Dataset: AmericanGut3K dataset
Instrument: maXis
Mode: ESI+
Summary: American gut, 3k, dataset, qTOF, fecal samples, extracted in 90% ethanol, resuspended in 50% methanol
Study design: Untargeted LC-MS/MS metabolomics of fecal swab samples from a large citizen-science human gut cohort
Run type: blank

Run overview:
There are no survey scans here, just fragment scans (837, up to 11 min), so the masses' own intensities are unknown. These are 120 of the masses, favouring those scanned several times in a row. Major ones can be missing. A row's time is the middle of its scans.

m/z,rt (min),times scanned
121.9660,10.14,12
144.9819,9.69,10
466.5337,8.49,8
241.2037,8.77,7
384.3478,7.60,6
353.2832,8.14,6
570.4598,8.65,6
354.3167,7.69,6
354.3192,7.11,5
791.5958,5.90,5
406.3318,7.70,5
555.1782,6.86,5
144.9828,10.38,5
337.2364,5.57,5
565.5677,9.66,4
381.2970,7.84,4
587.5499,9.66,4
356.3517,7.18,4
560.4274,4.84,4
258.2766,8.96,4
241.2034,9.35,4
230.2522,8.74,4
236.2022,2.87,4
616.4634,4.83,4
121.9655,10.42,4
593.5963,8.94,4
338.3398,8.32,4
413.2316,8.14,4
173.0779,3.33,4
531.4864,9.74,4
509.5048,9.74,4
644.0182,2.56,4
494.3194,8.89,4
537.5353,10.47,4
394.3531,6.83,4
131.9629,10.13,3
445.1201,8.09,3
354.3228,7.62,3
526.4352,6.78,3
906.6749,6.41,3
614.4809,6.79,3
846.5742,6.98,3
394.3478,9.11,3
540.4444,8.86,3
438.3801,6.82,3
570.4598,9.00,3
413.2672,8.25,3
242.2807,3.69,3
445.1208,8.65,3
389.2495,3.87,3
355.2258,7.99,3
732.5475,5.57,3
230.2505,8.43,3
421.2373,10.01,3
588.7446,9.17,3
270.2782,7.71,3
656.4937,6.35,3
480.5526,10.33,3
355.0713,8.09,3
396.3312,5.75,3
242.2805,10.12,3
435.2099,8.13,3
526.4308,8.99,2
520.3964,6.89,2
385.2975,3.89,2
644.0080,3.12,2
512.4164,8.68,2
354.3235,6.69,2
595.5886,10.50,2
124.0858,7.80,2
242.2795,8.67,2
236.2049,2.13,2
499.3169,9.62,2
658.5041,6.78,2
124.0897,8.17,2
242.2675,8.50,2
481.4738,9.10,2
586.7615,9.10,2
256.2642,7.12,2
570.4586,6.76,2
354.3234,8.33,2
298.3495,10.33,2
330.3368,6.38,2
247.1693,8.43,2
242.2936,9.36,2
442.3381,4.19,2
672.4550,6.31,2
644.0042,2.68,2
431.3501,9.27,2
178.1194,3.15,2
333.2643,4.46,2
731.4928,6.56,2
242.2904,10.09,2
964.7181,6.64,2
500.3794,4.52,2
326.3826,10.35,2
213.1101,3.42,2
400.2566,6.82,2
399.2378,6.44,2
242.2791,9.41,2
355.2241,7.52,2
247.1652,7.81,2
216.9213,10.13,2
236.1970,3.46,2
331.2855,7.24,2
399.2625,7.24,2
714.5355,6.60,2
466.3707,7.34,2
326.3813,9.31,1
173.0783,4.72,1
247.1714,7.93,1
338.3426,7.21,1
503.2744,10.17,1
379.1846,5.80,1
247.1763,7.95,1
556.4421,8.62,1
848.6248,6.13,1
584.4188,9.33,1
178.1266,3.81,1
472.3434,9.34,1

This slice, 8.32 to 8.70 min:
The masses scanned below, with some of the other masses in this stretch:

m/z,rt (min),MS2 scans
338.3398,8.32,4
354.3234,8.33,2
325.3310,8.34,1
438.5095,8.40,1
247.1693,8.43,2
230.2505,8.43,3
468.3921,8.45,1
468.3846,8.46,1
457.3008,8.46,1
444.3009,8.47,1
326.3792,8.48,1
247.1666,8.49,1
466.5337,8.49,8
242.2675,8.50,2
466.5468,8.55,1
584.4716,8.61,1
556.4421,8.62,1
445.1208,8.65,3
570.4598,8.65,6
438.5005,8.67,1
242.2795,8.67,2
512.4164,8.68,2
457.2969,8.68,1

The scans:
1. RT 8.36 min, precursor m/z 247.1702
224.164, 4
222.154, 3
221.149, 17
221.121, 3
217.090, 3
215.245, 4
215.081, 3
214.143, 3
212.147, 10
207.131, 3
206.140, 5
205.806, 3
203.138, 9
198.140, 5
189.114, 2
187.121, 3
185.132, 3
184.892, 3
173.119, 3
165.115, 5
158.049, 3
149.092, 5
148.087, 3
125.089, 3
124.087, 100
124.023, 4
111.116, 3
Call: Ion formula probably C16H23O2+. This scan alone may not settle the call. Much of the strong signal is not assigned to this ion.

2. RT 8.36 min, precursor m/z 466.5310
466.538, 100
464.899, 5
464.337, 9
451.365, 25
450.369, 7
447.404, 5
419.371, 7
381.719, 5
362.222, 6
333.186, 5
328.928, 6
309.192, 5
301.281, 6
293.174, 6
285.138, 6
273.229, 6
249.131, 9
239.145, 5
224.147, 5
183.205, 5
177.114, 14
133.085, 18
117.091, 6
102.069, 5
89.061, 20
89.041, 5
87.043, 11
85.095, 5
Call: Fragments with one fitting formula: 89.061 C4H9O2+, 87.043 C4H7O2+. No formula scored well. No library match.

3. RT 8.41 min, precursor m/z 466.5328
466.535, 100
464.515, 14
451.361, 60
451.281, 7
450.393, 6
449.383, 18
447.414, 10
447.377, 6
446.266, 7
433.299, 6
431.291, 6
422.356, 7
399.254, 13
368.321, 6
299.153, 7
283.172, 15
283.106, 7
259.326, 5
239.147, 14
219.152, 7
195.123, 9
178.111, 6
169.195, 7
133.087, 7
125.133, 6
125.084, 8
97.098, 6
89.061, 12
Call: Ion formula probably C32H68N+. This scan alone may not settle the call.

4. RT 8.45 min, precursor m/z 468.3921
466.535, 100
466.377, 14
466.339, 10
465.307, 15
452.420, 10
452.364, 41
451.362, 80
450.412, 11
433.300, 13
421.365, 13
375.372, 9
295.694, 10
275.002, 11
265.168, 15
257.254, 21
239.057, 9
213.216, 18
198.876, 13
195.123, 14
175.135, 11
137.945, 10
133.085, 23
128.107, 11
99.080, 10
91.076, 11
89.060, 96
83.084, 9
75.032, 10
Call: Ion formula probably C24H54NO7+. This spectrum alone may not be enough to confirm it.

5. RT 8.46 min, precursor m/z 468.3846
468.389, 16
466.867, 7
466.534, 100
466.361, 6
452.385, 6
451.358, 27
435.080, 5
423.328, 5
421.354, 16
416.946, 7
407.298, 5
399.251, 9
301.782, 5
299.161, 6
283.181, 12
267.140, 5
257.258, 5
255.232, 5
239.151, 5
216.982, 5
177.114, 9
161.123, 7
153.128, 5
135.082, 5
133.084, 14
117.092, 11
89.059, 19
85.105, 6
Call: Precursor loses NH3 to 451.358. Fragments with one fitting formula: 117.092 C6H13O2+, 89.059 C4H9O2+. No formula scored well. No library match.

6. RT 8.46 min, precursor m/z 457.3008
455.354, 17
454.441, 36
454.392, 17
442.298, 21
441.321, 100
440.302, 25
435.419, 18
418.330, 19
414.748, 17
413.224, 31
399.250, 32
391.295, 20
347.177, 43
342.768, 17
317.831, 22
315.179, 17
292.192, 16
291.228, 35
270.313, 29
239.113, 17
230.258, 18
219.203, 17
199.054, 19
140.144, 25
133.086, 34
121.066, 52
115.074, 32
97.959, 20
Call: Fragments with one fitting formula: 140.144 C9H18N+, 133.086 C6H13O3+. No formula scored well. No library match.

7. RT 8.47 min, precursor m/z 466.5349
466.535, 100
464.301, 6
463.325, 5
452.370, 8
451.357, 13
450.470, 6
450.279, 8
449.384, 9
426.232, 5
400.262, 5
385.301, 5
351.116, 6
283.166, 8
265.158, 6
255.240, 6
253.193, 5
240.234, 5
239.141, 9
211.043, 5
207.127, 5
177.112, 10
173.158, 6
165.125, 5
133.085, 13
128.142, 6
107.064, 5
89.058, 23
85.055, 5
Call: Ion formula probably C32H68N+. This scan alone may not settle the call.

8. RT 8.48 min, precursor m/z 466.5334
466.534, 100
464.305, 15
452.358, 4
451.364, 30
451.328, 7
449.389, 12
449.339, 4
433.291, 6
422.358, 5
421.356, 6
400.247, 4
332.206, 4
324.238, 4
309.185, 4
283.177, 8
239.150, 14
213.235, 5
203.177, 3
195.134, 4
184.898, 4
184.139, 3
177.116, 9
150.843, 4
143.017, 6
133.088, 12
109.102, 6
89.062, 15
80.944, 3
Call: Ion formula probably C32H68N+. This scan alone may not settle the call.

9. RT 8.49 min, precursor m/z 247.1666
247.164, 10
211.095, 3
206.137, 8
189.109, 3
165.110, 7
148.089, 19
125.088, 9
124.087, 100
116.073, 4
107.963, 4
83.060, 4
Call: Ion formula probably C12H19N6+. This scan alone may not settle the call. Estimated probability 0.87.
Peak assignments: 247.164 = C12H19N6+ (precursor) | 124.087 = C6H10N3+ | 83.060 = C4H7N2+

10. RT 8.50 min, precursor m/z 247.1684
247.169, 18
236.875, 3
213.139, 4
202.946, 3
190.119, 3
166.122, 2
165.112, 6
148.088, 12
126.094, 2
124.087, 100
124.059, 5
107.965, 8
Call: Ion formula probably C16H23O2+. This scan alone may not settle the call.

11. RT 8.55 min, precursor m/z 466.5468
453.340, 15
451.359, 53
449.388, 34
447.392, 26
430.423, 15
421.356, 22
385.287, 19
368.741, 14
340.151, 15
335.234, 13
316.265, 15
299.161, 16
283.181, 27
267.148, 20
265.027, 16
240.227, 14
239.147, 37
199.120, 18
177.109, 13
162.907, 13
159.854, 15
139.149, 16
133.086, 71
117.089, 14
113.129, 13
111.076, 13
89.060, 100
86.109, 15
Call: Fragments with one fitting formula: 139.149 C10H19+, 133.086 C6H13O3+, 89.060 C4H9O2+. No formula scored well. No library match.

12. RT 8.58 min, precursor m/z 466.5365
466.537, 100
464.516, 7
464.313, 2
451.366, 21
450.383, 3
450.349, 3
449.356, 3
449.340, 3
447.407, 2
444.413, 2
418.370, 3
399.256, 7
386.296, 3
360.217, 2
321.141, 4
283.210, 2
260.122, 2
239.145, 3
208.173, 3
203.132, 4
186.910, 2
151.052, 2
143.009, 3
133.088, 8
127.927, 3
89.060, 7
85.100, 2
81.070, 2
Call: Fragments with one fitting formula: 89.060 C4H9O2+, 85.100 C6H13+, 81.070 C6H9+. No formula scored well. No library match.

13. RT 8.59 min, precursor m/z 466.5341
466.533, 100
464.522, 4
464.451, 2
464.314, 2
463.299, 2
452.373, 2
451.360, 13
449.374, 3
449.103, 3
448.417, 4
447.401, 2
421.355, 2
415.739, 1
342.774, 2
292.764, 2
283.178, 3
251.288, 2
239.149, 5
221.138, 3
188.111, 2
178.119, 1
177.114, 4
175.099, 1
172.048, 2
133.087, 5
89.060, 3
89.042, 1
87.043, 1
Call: Ion formula probably C32H68N+.

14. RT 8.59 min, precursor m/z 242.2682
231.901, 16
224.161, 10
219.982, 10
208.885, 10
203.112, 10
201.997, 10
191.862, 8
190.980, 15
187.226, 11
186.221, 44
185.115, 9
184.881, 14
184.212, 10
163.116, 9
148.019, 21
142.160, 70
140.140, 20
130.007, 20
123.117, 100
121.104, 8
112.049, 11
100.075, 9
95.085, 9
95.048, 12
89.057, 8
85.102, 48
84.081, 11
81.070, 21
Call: No formula scored well. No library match.

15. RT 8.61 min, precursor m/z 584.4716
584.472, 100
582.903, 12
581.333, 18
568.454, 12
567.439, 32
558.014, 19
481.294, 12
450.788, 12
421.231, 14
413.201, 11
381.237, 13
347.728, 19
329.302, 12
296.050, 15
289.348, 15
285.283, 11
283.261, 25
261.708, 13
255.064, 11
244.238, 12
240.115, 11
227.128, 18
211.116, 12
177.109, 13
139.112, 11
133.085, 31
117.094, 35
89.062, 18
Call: Ion formula probably C30H66NO9+.

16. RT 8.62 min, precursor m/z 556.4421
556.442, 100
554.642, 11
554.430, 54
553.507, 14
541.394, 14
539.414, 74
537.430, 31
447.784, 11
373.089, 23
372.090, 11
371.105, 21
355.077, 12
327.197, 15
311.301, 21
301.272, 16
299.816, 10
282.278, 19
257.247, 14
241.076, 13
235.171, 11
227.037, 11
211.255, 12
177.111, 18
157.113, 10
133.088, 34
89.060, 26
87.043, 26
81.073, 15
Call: Ion formula probably C28H62NO9+.

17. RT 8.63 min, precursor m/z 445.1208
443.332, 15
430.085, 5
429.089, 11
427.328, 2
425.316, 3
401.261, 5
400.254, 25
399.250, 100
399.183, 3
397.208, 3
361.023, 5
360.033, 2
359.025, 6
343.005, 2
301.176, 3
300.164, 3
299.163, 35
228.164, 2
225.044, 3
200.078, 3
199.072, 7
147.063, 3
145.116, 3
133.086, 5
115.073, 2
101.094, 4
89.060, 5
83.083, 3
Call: Ion formula probably C20H26KN2O5S+. This scan alone may not settle the call. Much of the strong signal is not assigned to this ion.

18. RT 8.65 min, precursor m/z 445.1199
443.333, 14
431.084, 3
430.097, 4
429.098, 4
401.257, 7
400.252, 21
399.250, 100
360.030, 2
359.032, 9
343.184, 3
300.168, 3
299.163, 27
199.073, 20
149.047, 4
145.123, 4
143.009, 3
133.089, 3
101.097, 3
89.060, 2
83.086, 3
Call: Ion formula probably C20H26KN2O5S+. This scan alone may not settle the call. Much of the strong signal is not assigned to this ion.

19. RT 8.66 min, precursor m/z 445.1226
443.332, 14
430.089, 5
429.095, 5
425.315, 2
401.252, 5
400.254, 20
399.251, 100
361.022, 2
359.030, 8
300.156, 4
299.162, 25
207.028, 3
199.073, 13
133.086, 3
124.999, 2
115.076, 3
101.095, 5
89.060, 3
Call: Likely siloxane background ion. This scan alone may not settle the call. Estimated probability 0.78.

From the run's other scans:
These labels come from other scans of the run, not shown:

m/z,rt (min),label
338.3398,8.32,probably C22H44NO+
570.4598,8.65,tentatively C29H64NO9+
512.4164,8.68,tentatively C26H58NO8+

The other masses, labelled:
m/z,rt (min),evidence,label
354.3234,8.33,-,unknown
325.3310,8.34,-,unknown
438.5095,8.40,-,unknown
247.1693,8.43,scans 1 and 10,tentatively C16H23O2+ (the spectrum may be mixed)
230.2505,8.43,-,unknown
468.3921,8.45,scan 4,tentatively C24H54NO7+
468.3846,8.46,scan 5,unknown
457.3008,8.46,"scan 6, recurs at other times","unknown (perhaps background, or a peak's tail)"
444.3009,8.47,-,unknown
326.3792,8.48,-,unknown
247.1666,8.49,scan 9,tentatively C12H19N6+
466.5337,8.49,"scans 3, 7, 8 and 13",tentatively C32H68N+
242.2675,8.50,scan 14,unknown
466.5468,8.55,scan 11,unknown
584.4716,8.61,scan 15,tentatively C30H66NO9+
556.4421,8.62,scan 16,tentatively C28H62NO9+
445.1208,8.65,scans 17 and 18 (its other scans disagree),tentatively C20H26KN2O5S+ (the spectrum may be mixed)
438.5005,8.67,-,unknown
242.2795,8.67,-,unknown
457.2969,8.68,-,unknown